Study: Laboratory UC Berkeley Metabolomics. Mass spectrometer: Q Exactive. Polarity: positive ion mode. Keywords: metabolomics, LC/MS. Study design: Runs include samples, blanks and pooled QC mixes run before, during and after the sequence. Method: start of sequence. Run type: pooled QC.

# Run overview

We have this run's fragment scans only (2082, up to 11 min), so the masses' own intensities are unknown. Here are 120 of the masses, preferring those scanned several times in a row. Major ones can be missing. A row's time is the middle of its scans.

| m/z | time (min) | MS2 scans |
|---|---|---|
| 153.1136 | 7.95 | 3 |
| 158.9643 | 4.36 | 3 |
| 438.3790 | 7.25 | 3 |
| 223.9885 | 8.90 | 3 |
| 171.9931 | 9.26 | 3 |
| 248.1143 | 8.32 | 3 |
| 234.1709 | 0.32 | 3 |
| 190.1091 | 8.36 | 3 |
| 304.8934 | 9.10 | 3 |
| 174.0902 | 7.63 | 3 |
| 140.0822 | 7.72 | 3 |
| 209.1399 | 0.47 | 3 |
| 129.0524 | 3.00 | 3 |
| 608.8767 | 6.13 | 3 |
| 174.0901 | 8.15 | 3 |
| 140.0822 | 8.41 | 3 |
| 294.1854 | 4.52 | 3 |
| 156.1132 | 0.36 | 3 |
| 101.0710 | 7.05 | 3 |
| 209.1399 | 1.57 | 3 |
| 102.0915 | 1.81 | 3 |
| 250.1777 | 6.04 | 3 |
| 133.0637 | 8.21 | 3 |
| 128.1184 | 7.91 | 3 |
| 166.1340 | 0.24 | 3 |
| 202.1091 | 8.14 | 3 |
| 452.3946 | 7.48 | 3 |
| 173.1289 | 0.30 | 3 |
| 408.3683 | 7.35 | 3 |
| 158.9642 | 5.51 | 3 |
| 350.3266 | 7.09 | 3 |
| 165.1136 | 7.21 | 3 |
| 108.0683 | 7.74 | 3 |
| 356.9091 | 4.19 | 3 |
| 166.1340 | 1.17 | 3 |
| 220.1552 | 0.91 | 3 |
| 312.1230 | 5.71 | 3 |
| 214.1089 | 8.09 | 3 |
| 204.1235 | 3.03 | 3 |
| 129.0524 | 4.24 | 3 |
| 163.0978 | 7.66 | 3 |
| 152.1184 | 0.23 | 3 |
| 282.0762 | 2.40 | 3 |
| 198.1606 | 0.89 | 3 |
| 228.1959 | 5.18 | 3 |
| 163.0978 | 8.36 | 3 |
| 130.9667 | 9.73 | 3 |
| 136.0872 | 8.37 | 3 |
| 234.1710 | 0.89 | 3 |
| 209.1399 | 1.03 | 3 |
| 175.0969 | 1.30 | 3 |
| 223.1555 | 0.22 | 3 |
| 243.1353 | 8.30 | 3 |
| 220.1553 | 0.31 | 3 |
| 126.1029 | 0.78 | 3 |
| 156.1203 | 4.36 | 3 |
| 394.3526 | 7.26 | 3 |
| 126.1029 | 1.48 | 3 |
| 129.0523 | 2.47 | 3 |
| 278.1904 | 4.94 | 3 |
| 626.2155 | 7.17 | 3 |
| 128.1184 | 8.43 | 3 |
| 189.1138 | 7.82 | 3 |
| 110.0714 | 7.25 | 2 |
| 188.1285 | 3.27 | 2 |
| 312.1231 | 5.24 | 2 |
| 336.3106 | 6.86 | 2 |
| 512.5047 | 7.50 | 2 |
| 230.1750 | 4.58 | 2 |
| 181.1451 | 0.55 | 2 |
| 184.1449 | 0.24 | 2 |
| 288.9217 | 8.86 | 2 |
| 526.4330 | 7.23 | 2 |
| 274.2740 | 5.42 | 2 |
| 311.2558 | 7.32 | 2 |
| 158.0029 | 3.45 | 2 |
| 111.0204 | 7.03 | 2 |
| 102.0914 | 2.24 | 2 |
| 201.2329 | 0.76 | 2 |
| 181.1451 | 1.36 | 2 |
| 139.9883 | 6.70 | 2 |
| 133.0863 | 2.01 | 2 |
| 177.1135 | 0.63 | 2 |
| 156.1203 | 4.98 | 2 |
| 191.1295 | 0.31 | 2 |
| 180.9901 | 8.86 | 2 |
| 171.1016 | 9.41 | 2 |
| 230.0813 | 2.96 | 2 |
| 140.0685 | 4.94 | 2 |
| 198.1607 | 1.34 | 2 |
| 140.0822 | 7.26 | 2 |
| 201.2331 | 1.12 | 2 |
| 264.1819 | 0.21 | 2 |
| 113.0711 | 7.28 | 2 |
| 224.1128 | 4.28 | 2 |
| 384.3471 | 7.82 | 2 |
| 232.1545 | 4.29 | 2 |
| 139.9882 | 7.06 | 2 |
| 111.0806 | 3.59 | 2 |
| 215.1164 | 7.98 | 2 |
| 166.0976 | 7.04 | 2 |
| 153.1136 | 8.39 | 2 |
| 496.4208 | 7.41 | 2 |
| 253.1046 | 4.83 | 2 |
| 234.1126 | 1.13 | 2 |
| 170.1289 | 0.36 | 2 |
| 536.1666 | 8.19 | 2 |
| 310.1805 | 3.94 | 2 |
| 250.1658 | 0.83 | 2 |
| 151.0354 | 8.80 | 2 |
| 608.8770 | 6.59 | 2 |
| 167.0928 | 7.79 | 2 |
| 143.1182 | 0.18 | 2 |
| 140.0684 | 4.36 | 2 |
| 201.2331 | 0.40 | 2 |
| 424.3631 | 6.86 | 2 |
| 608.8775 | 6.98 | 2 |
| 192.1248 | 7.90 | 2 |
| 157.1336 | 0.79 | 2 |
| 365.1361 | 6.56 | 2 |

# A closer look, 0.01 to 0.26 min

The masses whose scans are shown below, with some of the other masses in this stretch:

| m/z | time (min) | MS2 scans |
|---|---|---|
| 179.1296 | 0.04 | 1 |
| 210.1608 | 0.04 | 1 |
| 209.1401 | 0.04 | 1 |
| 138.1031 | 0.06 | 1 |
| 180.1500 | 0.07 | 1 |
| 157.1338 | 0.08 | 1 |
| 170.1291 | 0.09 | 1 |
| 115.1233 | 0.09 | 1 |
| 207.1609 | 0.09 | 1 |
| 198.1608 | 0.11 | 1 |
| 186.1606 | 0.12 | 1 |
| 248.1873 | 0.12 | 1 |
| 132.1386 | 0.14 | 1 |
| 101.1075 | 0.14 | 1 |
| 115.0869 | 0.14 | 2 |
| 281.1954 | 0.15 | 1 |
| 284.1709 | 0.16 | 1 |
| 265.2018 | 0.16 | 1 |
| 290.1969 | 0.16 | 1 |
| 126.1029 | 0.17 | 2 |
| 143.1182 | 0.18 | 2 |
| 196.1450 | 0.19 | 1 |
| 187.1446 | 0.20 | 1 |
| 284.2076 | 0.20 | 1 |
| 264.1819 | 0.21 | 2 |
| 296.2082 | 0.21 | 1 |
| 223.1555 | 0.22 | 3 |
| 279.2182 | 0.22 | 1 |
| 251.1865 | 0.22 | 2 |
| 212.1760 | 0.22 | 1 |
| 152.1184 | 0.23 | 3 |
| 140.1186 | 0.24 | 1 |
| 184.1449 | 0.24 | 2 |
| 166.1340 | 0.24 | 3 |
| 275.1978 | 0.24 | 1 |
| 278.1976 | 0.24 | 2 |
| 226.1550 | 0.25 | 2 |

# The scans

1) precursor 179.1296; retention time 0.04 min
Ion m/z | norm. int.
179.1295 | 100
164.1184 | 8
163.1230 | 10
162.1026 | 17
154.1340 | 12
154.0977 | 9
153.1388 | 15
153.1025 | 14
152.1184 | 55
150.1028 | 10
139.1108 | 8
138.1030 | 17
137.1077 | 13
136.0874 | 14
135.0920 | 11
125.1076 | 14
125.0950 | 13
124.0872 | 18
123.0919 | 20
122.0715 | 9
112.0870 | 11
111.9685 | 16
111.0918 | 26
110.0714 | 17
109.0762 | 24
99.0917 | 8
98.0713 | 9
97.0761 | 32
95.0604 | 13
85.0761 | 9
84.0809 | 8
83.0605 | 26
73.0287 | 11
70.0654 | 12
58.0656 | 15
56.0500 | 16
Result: Best ion formula, uncertain: C9H15N4+. Confidence 0.79.
Assigned peaks: 179.1295 C9H15N4+ precursor; 162.1026 C9H12N3+ (NH3 lost); 152.1184 C8H14N3+ (HCN lost); 150.1028 C8H12N3+ (CH3N lost); 138.1030 C7H12N3+ (C2H3N lost); 137.1077 C8H13N2+ (CH2N2 lost); 136.0874 C7H10N3+ (C2H5N lost); 135.0920 C8H11N2+ (CH4N2 lost); 125.1076 C7H13N2+ (C2H2N2 lost); 124.0872 C6H10N3+ (C3H5N lost); 123.0919 C7H11N2+ (C2H4N2 lost); 122.0715 C6H8N3+ (C3H7N lost); 112.0870 C5H10N3+ (C4H5N lost); 111.0918 C6H11N2+ (C3H4N2 lost); 110.0714 C5H8N3+ (C4H7N lost); 109.0762 C6H9N2+ (C3H6N2 lost); 99.0917 C5H11N2+ (C4H4N2 lost); 98.0713 C4H8N3+ (C5H7N lost); 97.0761 C5H9N2+ (C4H6N2 lost); 95.0604 C5H7N2+ (C4H8N2 lost); 85.0761 C4H9N2+ (C5H6N2 lost); 84.0809 C5H10N+ (C4H5N3 lost); 83.0605 C4H7N2+ (C5H8N2 lost); 70.0654 C4H8N+; 58.0656 C3H8N+; 56.0500 C3H6N+

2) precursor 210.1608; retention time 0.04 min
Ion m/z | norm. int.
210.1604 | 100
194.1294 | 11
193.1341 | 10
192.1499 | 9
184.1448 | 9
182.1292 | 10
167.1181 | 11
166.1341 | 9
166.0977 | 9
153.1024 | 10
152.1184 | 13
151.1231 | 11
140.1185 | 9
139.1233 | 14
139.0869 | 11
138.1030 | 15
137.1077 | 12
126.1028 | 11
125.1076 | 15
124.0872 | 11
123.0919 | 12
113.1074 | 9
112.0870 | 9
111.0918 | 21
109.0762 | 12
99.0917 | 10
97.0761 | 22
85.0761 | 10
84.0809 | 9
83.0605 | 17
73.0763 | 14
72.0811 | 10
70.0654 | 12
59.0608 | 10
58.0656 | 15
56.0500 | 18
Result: The ion is C11H20N3O+. Confidence 0.97.
Assigned peaks: 210.1604 C11H20N3O+ precursor; 194.1294 C10H16N3O+ (CH4 lost); 193.1341 C11H17N2O+ (NH3 lost); 192.1499 C11H18N3+ (H2O lost); 184.1448 C9H18N3O+ (C2H2 lost); 182.1292 C9H16N3O+ (C2H4 lost); 167.1181 C9H15N2O+ (C2H5N lost); 166.1341 C9H16N3+ (C2H4O lost); 166.0977 C8H12N3O+ (C3H8 lost); 153.1024 C8H13N2O+ (C3H7N lost); 152.1184 C8H14N3+ (C3H6O lost); 151.1231 C9H15N2+ (C2H5NO lost); 140.1185 C7H14N3+ (C4H6O lost); 139.1233 C8H15N2+ (C3H5NO lost); 139.0869 C7H11N2O+ (C4H9N lost); 138.1030 C7H12N3+ (C4H8O lost); 137.1077 C8H13N2+ (C3H7NO lost); 126.1028 C6H12N3+ (C5H8O lost); 125.1076 C7H13N2+ (C4H7NO lost); 124.0872 C6H10N3+ (C5H10O lost); 123.0919 C7H11N2+ (C4H9NO lost); 113.1074 C6H13N2+ (C5H7NO lost); 112.0870 C5H10N3+ (C6H10O lost); 111.0918 C6H11N2+ (C5H9NO lost); 109.0762 C6H9N2+; 99.0917 C5H11N2+; 97.0761 C5H9N2+; 85.0761 C4H9N2+; 84.0809 C5H10N+; 83.0605 C4H7N2+; 73.0763 C3H9N2+; 72.0811 C4H10N+; 70.0654 C4H8N+; 59.0608 C2H7N2+; 58.0656 C3H8N+; 56.0500 C3H6N+

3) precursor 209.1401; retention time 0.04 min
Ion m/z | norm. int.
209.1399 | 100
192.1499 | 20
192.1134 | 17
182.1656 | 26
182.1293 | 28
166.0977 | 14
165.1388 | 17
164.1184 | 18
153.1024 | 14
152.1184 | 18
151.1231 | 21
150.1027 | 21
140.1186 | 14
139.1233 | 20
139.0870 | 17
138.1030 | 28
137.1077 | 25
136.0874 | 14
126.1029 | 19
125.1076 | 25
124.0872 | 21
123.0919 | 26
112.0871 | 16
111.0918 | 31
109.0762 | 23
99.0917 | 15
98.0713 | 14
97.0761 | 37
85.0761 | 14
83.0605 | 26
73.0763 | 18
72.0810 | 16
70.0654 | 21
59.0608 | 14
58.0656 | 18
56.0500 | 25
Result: Formula only (level 4): ion C10H17N4O+; adduct uncertain.
Assigned peaks: 209.1399 C10H17N4O+ precursor; 192.1134 C10H14N3O+ (NH3 lost); 182.1293 C9H16N3O+ (HCN lost); 166.0977 C8H12N3O+ (C2H5N lost); 164.1184 C9H14N3+ (CH3NO lost); 153.1024 C8H13N2O+ (C2H4N2 lost); 152.1184 C8H14N3+ (C2H3NO lost); 151.1231 C9H15N2+ (CH2N2O lost); 150.1027 C8H12N3+ (C2H5NO lost); 140.1186 C7H14N3+ (C3H3NO lost); 139.1233 C8H15N2+ (C2H2N2O lost); 139.0870 C7H11N2O+ (C3H6N2 lost); 138.1030 C7H12N3+ (C3H5NO lost); 137.1077 C8H13N2+ (C2H4N2O lost); 136.0874 C7H10N3+ (C3H7NO lost); 126.1029 C6H12N3+ (C4H5NO lost); 125.1076 C7H13N2+ (C3H4N2O lost); 124.0872 C6H10N3+ (C4H7NO lost); 123.0919 C7H11N2+ (C3H6N2O lost); 112.0871 C5H10N3+ (C5H7NO lost); 111.0918 C6H11N2+ (C4H6N2O lost); 109.0762 C6H9N2+; 99.0917 C5H11N2+; 98.0713 C4H8N3+; 97.0761 C5H9N2+; 85.0761 C4H9N2+; 83.0605 C4H7N2+; 73.0763 C3H9N2+; 72.0810 C4H10N+; 70.0654 C4H8N+; 59.0608 C2H7N2+; 58.0656 C3H8N+; 56.0500 C3H6N+

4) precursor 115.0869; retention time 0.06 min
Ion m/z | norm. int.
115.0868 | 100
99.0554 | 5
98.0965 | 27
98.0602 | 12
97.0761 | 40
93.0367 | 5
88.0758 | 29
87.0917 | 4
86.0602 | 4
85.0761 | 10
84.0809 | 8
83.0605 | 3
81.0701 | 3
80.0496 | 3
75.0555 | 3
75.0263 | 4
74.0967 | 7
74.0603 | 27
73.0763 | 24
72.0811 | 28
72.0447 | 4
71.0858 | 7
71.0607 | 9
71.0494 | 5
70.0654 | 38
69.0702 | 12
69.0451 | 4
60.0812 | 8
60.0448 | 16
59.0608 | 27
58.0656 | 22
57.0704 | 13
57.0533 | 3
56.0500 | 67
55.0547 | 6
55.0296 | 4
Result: The ion is C5H11N2O+. Confidence 1.00.
Assigned peaks: 115.0868 C5H11N2O+ precursor; 99.0554 C4H7N2O+ (CH4 lost); 98.0602 C5H8NO+ (NH3 lost); 97.0761 C5H9N2+ (H2O lost); 88.0758 C4H10NO+ (HCN lost); 87.0917 C4H11N2+ (CO lost); 86.0602 C4H8NO+ (CH3N lost); 85.0761 C4H9N2+ (CH2O lost); 83.0605 C4H7N2+ (CH4O lost); 80.0496 C5H6N+ (H2O + NH3 lost); 75.0555 C2H7N2O+ (C3H4 lost); 74.0603 C3H8NO+ (C2H3N lost); 73.0763 C3H9N2+ (C2H2O lost); 72.0811 C4H10N+ (HNCO lost); 72.0447 C3H6NO+ (C2H5N lost); 71.0607 C3H7N2+ (C2H4O lost); 71.0494 C4H7O+ (CH4N2 lost); 70.0654 C4H8N+ (CH3NO lost); 69.0451 C3H5N2+ (C2H6O lost); 60.0812 C3H10N+ (C2HNO lost); 60.0448 C2H6NO+ (C3H5N lost); 59.0608 C2H7N2+ (C3H4O lost); 58.0656 C3H8N+ (C2H3NO lost); 57.0704 C4H9+ (CH2N2O lost); 56.0500 C3H6N+ (C2H5NO lost); 55.0547 C4H7+ (CH4N2O lost); 55.0296 C2H3N2+ (C3H8O lost)

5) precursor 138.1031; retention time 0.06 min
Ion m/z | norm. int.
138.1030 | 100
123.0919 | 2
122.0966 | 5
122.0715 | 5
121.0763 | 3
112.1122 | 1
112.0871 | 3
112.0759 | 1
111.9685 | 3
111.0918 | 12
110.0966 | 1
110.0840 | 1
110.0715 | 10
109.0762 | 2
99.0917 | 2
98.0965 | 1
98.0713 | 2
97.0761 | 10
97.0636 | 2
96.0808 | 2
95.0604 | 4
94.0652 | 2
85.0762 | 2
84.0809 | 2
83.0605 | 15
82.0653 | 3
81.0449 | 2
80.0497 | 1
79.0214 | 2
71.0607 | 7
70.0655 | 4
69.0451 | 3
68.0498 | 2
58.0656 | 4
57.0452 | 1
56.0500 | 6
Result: The ion is C7H12N3+. May be an in-source fragment. Confidence 0.96.
Assigned peaks: 138.1030 C7H12N3+ precursor; 122.0715 C6H8N3+ (CH4 lost); 121.0763 C7H9N2+ (NH3 lost); 112.0871 C5H10N3+ (C2H2 lost); 111.0918 C6H11N2+ (HCN lost); 110.0715 C5H8N3+ (C2H4 lost); 109.0762 C6H9N2+ (CH3N lost); 99.0917 C5H11N2+ (C2HN lost); 98.0965 C6H12N+ (CN2 lost); 98.0713 C4H8N3+ (C3H4 lost); 97.0761 C5H9N2+ (C2H3N lost); 96.0808 C6H10N+ (CH2N2 lost); 95.0604 C5H7N2+ (C2H5N lost); 94.0652 C6H8N+ (CH4N2 lost); 85.0762 C4H9N2+ (C3H3N lost); 84.0809 C5H10N+ (C2H2N2 lost); 83.0605 C4H7N2+ (C3H5N lost); 82.0653 C5H8N+ (C2H4N2 lost); 81.0449 C4H5N2+ (C3H7N lost); 80.0497 C5H6N+ (C2H6N2 lost); 71.0607 C3H7N2+ (C4H5N lost); 70.0655 C4H8N+ (C3H4N2 lost); 69.0451 C3H5N2+ (C4H7N lost); 68.0498 C4H6N+ (C3H6N2 lost); 58.0656 C3H8N+ (C4H4N2 lost); 57.0452 C2H5N2+ (C5H7N lost); 56.0500 C3H6N+ (C4H6N2 lost)

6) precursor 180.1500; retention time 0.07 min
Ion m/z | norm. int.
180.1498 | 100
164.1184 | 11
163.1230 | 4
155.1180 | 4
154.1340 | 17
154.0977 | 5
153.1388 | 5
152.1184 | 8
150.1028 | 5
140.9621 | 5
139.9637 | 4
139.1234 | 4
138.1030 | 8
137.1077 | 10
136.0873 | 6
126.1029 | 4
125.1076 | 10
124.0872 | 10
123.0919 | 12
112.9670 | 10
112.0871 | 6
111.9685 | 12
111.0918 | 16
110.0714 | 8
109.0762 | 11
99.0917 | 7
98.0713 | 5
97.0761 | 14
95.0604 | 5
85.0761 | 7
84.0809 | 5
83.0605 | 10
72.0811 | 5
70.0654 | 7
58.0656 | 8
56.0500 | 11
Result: Best ion formula, uncertain: C10H18N3+. The call may need more than this one scan. Confidence 0.57.
Assigned peaks: 180.1498 C10H18N3+ precursor; 164.1184 C9H14N3+ (CH4 lost); 163.1230 C10H15N2+ (NH3 lost); 154.1340 C8H16N3+ (C2H2 lost); 153.1388 C9H17N2+ (HCN lost); 152.1184 C8H14N3+ (C2H4 lost); 150.1028 C8H12N3+ (C2H6 lost); 139.1234 C8H15N2+ (C2H3N lost); 138.1030 C7H12N3+ (C3H6 lost); 137.1077 C8H13N2+ (C2H5N lost); 136.0873 C7H10N3+ (C3H8 lost); 126.1029 C6H12N3+ (C4H6 lost); 125.1076 C7H13N2+ (C3H5N lost); 124.0872 C6H10N3+ (C4H8 lost); 123.0919 C7H11N2+ (C3H7N lost); 112.0871 C5H10N3+ (C5H8 lost); 111.0918 C6H11N2+ (C4H7N lost); 110.0714 C5H8N3+ (C5H10 lost); 109.0762 C6H9N2+ (C4H9N lost); 99.0917 C5H11N2+ (C5H7N lost); 98.0713 C4H8N3+ (C6H10 lost); 97.0761 C5H9N2+ (C5H9N lost); 95.0604 C5H7N2+ (C5H11N lost); 85.0761 C4H9N2+ (C6H9N lost); 84.0809 C5H10N+ (C5H8N2 lost); 83.0605 C4H7N2+ (C6H11N lost); 72.0811 C4H10N+; 70.0654 C4H8N+; 58.0656 C3H8N+; 56.0500 C3H6N+

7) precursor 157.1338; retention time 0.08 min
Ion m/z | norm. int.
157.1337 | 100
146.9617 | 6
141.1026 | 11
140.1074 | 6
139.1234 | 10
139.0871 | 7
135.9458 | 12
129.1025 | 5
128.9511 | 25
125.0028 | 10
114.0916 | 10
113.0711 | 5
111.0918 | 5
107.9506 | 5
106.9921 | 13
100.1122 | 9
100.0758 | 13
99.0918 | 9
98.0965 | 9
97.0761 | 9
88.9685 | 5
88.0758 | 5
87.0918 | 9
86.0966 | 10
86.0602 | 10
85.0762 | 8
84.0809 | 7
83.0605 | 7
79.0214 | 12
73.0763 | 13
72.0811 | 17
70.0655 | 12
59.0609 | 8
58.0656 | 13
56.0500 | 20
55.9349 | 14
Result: Ion C8H17N2O+, likely [M+H]+ of C8H16N2O; structure open. Confidence 0.74.
Assigned peaks: 157.1337 C8H17N2O+ precursor; 141.1026 C7H13N2O+ (CH4 lost); 140.1074 C8H14NO+ (NH3 lost); 139.1234 C8H15N2+ (H2O lost); 129.1025 C6H13N2O+ (C2H4 lost); 114.0916 C6H12NO+ (C2H5N lost); 113.0711 C5H9N2O+ (C3H8 lost); 111.0918 C6H11N2+ (C2H6O lost); 100.1122 C6H14N+ (C2H3NO lost); 100.0758 C5H10NO+ (C3H7N lost); 99.0918 C5H11N2+ (C3H6O lost); 98.0965 C6H12N+ (C2H5NO lost); 97.0761 C5H9N2+ (C3H8O lost); 88.0758 C4H10NO+ (C4H7N lost); 87.0918 C4H11N2+ (C4H6O lost); 86.0966 C5H12N+ (C3H5NO lost); 86.0602 C4H8NO+ (C4H9N lost); 85.0762 C4H9N2+ (C4H8O lost); 84.0809 C5H10N+ (C3H7NO lost); 83.0605 C4H7N2+ (C4H10O lost); 73.0763 C3H9N2+ (C5H8O lost); 72.0811 C4H10N+ (C4H7NO lost); 70.0655 C4H8N+ (C4H9NO lost); 59.0609 C2H7N2+ (C6H10O lost); 58.0656 C3H8N+ (C5H9NO lost); 56.0500 C3H6N+

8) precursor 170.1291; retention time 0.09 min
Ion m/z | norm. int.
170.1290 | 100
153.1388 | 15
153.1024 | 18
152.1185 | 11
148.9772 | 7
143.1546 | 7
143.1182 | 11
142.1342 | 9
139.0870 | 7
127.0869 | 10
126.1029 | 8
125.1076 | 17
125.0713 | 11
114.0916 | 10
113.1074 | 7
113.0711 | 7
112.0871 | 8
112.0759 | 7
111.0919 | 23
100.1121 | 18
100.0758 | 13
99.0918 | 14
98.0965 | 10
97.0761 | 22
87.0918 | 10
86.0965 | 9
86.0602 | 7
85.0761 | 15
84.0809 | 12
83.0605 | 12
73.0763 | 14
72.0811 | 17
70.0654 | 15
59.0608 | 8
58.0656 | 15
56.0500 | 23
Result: The ion is C8H16N3O+. Confidence 0.97.
Assigned peaks: 170.1290 C8H16N3O+ precursor; 153.1024 C8H13N2O+ (NH3 lost); 152.1185 C8H14N3+ (H2O lost); 143.1182 C7H15N2O+ (HCN lost); 142.1342 C7H16N3+ (CO lost); 139.0870 C7H11N2O+ (CH5N lost); 127.0869 C6H11N2O+ (C2H5N lost); 126.1029 C6H12N3+ (C2H4O lost); 125.1076 C7H13N2+ (CH3NO lost); 125.0713 C6H9N2O+ (C2H7N lost); 114.0916 C6H12NO+ (C2H4N2 lost); 113.1074 C6H13N2+ (C2H3NO lost); 113.0711 C5H9N2O+ (C3H7N lost); 112.0871 C5H10N3+ (C3H6O lost); 112.0759 C6H10NO+ (C2H6N2 lost); 111.0919 C6H11N2+ (C2H5NO lost); 100.1121 C6H14N+ (C2H2N2O lost); 100.0758 C5H10NO+ (C3H6N2 lost); 99.0918 C5H11N2+ (C3H5NO lost); 98.0965 C6H12N+ (C2H4N2O lost); 97.0761 C5H9N2+ (C3H7NO lost); 87.0918 C4H11N2+ (C4H5NO lost); 86.0965 C5H12N+ (C3H4N2O lost); 86.0602 C4H8NO+ (C4H8N2 lost); 85.0761 C4H9N2+ (C4H7NO lost); 84.0809 C5H10N+ (C3H6N2O lost); 83.0605 C4H7N2+ (C4H9NO lost); 73.0763 C3H9N2+ (C5H7NO lost); 72.0811 C4H10N+ (C4H6N2O lost); 70.0654 C4H8N+; 59.0608 C2H7N2+; 58.0656 C3H8N+; 56.0500 C3H6N+

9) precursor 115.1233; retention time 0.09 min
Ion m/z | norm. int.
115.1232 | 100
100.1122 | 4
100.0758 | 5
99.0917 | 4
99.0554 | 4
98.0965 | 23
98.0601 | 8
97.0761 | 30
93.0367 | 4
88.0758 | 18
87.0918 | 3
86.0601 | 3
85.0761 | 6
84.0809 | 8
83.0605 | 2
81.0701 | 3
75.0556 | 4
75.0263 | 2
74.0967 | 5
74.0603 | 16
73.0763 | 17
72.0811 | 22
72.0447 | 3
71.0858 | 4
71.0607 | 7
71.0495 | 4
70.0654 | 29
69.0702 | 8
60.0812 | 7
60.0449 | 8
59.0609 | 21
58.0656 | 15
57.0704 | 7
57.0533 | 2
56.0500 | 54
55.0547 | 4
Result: Ion C6H15N2+, likely [M+H]+ of C6H14N2; structure open. Confidence 0.90.
Assigned peaks: 115.1232 C6H15N2+ precursor; 99.0917 C5H11N2+ (CH4 lost); 98.0965 C6H12N+ (NH3 lost); 87.0918 C4H11N2+ (C2H4 lost); 85.0761 C4H9N2+ (C2H6 lost); 84.0809 C5H10N+ (CH5N lost); 74.0967 C4H12N+ (C2H3N lost); 73.0763 C3H9N2+ (C3H6 lost); 72.0811 C4H10N+ (C2H5N lost); 71.0858 C5H11+ (CH4N2 lost); 71.0607 C3H7N2+ (C3H8 lost); 70.0654 C4H8N+ (C2H7N lost); 69.0702 C5H9+ (CH6N2 lost); 60.0812 C3H10N+ (C3H5N lost); 59.0609 C2H7N2+ (C4H8 lost); 58.0656 C3H8N+ (C3H7N lost); 57.0704 C4H9+ (C2H6N2 lost); 56.0500 C3H6N+ (C3H9N lost); 55.0547 C4H7+ (C2H8N2 lost)

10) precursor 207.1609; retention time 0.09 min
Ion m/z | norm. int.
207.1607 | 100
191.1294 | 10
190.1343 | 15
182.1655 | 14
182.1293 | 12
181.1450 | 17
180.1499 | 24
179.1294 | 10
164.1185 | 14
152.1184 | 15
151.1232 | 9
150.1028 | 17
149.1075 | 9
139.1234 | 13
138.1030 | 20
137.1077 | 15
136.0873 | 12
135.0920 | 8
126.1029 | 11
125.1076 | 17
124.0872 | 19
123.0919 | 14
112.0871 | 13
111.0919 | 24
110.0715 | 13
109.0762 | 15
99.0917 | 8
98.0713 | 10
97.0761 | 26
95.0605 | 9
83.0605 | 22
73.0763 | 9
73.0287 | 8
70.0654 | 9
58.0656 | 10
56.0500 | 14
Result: The ion is C11H19N4+. This ion alone may not settle the call. Confidence 0.91.
Assigned peaks: 207.1607 C11H19N4+ precursor; 191.1294 C10H15N4+ (CH4 lost); 190.1343 C11H16N3+ (NH3 lost); 181.1450 C9H17N4+ (C2H2 lost); 180.1499 C10H18N3+ (HCN lost); 179.1294 C9H15N4+ (C2H4 lost); 164.1185 C9H14N3+ (C2H5N lost); 152.1184 C8H14N3+ (C3H5N lost); 151.1232 C9H15N2+ (C2H4N2 lost); 150.1028 C8H12N3+ (C3H7N lost); 149.1075 C9H13N2+ (C2H6N2 lost); 139.1234 C8H15N2+ (C3H4N2 lost); 138.1030 C7H12N3+ (C4H7N lost); 137.1077 C8H13N2+ (C3H6N2 lost); 136.0873 C7H10N3+ (C4H9N lost); 135.0920 C8H11N2+ (C3H8N2 lost); 126.1029 C6H12N3+ (C5H7N lost); 125.1076 C7H13N2+ (C4H6N2 lost); 124.0872 C6H10N3+ (C5H9N lost); 123.0919 C7H11N2+ (C4H8N2 lost); 112.0871 C5H10N3+ (C6H9N lost); 111.0919 C6H11N2+ (C5H8N2 lost); 110.0715 C5H8N3+ (C6H11N lost); 109.0762 C6H9N2+ (C5H10N2 lost); 99.0917 C5H11N2+; 98.0713 C4H8N3+; 97.0761 C5H9N2+; 95.0605 C5H7N2+; 83.0605 C4H7N2+; 73.0763 C3H9N2+; 70.0654 C4H8N+; 58.0656 C3H8N+; 56.0500 C3H6N+

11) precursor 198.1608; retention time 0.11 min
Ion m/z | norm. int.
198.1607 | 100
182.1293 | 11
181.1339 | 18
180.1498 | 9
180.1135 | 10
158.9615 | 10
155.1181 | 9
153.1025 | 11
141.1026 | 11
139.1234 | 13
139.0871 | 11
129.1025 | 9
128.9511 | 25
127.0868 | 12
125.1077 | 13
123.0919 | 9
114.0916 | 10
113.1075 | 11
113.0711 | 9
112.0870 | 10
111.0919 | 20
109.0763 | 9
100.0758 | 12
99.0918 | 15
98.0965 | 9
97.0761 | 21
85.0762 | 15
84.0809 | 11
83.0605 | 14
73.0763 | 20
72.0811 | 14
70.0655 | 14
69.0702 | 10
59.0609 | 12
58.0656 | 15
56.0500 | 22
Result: Best ion formula, uncertain: C10H20N3O+. This ion alone may not settle the call. Confidence 0.59.
Assigned peaks: 198.1607 C10H20N3O+ precursor; 182.1293 C9H16N3O+ (CH4 lost); 181.1339 C10H17N2O+ (NH3 lost); 180.1498 C10H18N3+ (H2O lost); 155.1181 C8H15N2O+ (C2H5N lost); 153.1025 C8H13N2O+ (C2H7N lost); 141.1026 C7H13N2O+ (C3H7N lost); 139.1234 C8H15N2+ (C2H5NO lost); 139.0871 C7H11N2O+ (C3H9N lost); 129.1025 C6H13N2O+ (C4H7N lost); 127.0868 C6H11N2O+ (C4H9N lost); 125.1077 C7H13N2+ (C3H7NO lost); 123.0919 C7H11N2+ (C3H9NO lost); 114.0916 C6H12NO+ (C4H8N2 lost); 113.1075 C6H13N2+ (C4H7NO lost); 113.0711 C5H9N2O+ (C5H11N lost); 112.0870 C5H10N3+ (C5H10O lost); 111.0919 C6H11N2+ (C4H9NO lost); 109.0763 C6H9N2+ (C4H11NO lost); 100.0758 C5H10NO+ (C5H10N2 lost); 99.0918 C5H11N2+ (C5H9NO lost); 98.0965 C6H12N+; 97.0761 C5H9N2+; 85.0762 C4H9N2+; 84.0809 C5H10N+; 83.0605 C4H7N2+; 73.0763 C3H9N2+; 72.0811 C4H10N+; 70.0655 C4H8N+; 69.0702 C5H9+; 59.0609 C2H7N2+; 58.0656 C3H8N+; 56.0500 C3H6N+

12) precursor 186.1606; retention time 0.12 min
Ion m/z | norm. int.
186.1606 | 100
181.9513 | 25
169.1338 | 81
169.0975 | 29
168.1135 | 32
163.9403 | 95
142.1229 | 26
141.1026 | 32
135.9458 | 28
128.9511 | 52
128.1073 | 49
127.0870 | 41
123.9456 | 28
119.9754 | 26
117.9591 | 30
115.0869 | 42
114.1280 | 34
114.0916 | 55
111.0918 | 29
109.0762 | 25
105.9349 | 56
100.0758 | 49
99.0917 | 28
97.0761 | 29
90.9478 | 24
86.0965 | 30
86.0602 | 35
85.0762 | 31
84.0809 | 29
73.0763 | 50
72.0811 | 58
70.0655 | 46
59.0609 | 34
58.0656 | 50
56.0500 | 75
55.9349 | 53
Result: Mass differences fit NH3 to 169.1338, C2H7N to 141.1026, C3H9N to 127.0870. Low-mass fragments fit 169.1338 C9H17N2O+, 142.1229 C8H16NO+, 141.1026 C7H13N2O+, 128.1073 C7H14NO+, 127.0870 C6H11N2O+, 115.0869 C5H11N2O+, 114.1280 C7H16N+, 114.0916 C6H12NO+, 111.0918 C6H11N2+, 100.0758 C5H10NO+, 99.0917 C5H11N2+, 97.0761 C5H9N2+, 86.0965 C5H12N+, 86.0602 C4H8NO+, 85.0762 C4H9N2+, 84.0809 C5H10N+, 73.0763 C3H9N2+, 72.0811 C4H10N+, 70.0655 C4H8N+, 59.0609 C2H7N2+, 58.0656 C3H8N+, 56.0500 C3H6N+. Possible markers: 86.0965 (leucine or isoleucine immonium), 84.0809 (lysine or pipecolate immonium), 70.0655 (proline immonium). No formula scored well. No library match.

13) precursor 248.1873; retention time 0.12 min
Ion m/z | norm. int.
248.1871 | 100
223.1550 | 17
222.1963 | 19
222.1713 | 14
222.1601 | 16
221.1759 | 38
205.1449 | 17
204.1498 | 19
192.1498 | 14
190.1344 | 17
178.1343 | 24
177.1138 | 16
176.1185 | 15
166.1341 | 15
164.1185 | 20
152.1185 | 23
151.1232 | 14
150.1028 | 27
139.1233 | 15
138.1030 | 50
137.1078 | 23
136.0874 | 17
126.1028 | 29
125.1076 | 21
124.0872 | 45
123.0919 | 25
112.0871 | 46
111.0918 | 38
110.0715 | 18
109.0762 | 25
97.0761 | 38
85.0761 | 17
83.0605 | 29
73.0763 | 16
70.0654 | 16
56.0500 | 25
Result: Mass differences fit HCN to 221.1759. Formula candidates: C13H22N5+, score 0.52. Top candidate: [M+H]+ of C13H21N5. Under C13H22N5+: assigned product ions: 222.1713 C11H20N5+, 221.1759 C12H21N4+, 205.1449 C11H17N4+, 204.1498 C12H18N3+, 192.1498 C11H18N3+, 190.1344 C11H16N3+, 178.1343 C10H16N3+, 176.1185 C10H14N3+, 166.1341 C9H16N3+, 164.1185 C9H14N3+, 152.1185 C8H14N3+, 151.1232 C9H15N2+, 150.1028 C8H12N3+, 139.1233 C8H15N2+, 138.1030 C7H12N3+, 137.1078 C8H13N2+, 136.0874 C7H10N3+, 126.1028 C6H12N3+, 125.1076 C7H13N2+, 124.0872 C6H10N3+, 123.0919 C7H11N2+, 112.0871 C5H10N3+, 111.0918 C6H11N2+, 110.0715 C5H8N3+, 109.0762 C6H9N2+, 97.0761 C5H9N2+, 85.0761 C4H9N2+, 83.0605 C4H7N2+, 73.0763 C3H9N2+, 70.0654 C4H8N+, 56.0500 C3H6N+. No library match.

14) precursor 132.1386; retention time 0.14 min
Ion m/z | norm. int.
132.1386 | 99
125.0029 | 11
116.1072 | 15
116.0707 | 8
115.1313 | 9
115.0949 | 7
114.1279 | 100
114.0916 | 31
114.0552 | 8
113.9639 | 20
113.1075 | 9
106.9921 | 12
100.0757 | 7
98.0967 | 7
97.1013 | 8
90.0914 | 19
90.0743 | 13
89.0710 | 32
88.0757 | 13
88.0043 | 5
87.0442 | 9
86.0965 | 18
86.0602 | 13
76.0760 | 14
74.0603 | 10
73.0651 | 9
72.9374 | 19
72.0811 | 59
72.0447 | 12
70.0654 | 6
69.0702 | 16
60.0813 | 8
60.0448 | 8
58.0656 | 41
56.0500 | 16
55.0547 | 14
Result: Ion C7H18NO+, likely [M+H]+ of C7H17NO; structure open. Confidence 0.85.
Assigned peaks: 132.1386 C7H18NO+ precursor; 116.1072 C6H14NO+ (CH4 lost); 114.1279 C7H16N+ (H2O lost); 98.0967 C6H12N+; 97.1013 C7H13+ (H2O + NH3 lost); 90.0914 C4H12NO+ (C3H6 lost); 88.0757 C4H10NO+ (C3H8 lost); 86.0965 C5H12N+ (C2H6O lost); 76.0760 C3H10NO+ (C4H8 lost); 74.0603 C3H8NO+ (C4H10 lost); 73.0651 C4H9O+ (C3H9N lost); 72.0811 C4H10N+ (C3H8O lost); 70.0654 C4H8N+; 69.0702 C5H9+; 60.0813 C3H10N+ (C4H8O lost); 60.0448 C2H6NO+ (C5H12 lost); 58.0656 C3H8N+ (C4H10O lost); 56.0500 C3H6N+; 55.0547 C4H7+

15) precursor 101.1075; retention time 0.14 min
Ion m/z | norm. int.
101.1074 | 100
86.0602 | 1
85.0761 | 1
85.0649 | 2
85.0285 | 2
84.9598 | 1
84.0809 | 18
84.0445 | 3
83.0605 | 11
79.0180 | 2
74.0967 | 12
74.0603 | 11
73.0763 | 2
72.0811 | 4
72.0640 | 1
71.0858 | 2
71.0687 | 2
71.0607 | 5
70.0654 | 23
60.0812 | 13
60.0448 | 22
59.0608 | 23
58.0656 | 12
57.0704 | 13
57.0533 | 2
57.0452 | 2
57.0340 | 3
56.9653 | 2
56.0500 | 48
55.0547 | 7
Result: The ion is C5H13N2+. Confidence 1.00.
Assigned peaks: 101.1074 C5H13N2+ precursor; 84.0809 C5H10N+ (NH3 lost); 74.0967 C4H12N+ (HCN lost); 73.0763 C3H9N2+ (C2H4 lost); 72.0811 C4H10N+ (CH3N lost); 71.0607 C3H7N2+ (C2H6 lost); 70.0654 C4H8N+ (CH5N lost); 60.0812 C3H10N+ (C2H3N lost); 59.0608 C2H7N2+ (C3H6 lost); 58.0656 C3H8N+ (C2H5N lost); 57.0704 C4H9+ (CH4N2 lost); 56.0500 C3H6N+ (C2H7N lost); 55.0547 C4H7+ (CH6N2 lost)

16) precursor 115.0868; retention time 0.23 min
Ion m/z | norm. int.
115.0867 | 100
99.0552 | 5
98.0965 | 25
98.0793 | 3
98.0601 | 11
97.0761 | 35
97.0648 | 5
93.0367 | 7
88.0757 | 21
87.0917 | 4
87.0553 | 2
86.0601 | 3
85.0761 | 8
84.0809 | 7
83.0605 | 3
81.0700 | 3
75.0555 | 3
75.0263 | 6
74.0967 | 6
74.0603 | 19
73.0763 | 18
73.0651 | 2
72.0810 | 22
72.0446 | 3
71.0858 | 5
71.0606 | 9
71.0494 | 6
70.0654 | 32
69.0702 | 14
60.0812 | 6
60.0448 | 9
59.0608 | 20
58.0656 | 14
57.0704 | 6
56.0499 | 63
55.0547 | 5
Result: The ion is C5H11N2O+. Confidence 1.00.
Assigned peaks: 115.0867 C5H11N2O+ precursor; 99.0552 C4H7N2O+ (CH4 lost); 98.0601 C5H8NO+ (NH3 lost); 97.0761 C5H9N2+ (H2O lost); 88.0757 C4H10NO+ (HCN lost); 87.0917 C4H11N2+ (CO lost); 86.0601 C4H8NO+ (CH3N lost); 85.0761 C4H9N2+ (CH2O lost); 83.0605 C4H7N2+ (CH4O lost); 75.0555 C2H7N2O+ (C3H4 lost); 74.0603 C3H8NO+ (C2H3N lost); 73.0763 C3H9N2+ (C2H2O lost); 72.0810 C4H10N+ (HNCO lost); 72.0446 C3H6NO+ (C2H5N lost); 71.0606 C3H7N2+ (C2H4O lost); 71.0494 C4H7O+ (CH4N2 lost); 70.0654 C4H8N+ (CH3NO lost); 60.0812 C3H10N+ (C2HNO lost); 60.0448 C2H6NO+ (C3H5N lost); 59.0608 C2H7N2+ (C3H4O lost); 58.0656 C3H8N+ (C2H3NO lost); 57.0704 C4H9+ (CH2N2O lost); 56.0499 C3H6N+ (C2H5NO lost); 55.0547 C4H7+ (CH4N2O lost)

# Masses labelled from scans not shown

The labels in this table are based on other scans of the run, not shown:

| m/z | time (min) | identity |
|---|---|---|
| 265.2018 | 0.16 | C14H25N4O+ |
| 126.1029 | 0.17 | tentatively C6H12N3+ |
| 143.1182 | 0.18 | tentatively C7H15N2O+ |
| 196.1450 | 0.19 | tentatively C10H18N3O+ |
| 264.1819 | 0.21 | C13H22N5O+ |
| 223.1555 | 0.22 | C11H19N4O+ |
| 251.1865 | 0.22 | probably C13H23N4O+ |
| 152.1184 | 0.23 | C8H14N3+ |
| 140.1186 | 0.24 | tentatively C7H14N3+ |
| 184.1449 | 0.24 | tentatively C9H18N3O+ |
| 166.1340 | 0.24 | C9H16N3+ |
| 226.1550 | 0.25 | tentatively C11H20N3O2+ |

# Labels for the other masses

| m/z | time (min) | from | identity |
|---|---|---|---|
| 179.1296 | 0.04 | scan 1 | tentatively C9H15N4+ |
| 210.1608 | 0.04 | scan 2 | C11H20N3O+ |
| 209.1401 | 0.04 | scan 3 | C10H17N4O+ |
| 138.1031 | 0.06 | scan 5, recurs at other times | probably C7H12N3+ (perhaps background, or a peak's tail) |
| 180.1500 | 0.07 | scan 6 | tentatively C10H18N3+ |
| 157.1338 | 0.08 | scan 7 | probably C8H16N2O [M+H]+ |
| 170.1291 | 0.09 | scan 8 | C8H16N3O+ |
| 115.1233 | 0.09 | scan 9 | probably C6H14N2 [M+H]+ |
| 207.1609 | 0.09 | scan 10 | probably C11H19N4+ |
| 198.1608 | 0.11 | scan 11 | tentatively C10H20N3O+ |
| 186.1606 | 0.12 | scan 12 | no label |
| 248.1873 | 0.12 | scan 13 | no label |
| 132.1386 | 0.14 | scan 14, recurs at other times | probably C7H17NO [M+H]+ (perhaps background, or a peak's tail) |
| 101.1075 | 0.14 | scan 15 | C5H13N2+ |
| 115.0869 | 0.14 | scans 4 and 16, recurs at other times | C5H11N2O+ (perhaps background, or a peak's tail) |
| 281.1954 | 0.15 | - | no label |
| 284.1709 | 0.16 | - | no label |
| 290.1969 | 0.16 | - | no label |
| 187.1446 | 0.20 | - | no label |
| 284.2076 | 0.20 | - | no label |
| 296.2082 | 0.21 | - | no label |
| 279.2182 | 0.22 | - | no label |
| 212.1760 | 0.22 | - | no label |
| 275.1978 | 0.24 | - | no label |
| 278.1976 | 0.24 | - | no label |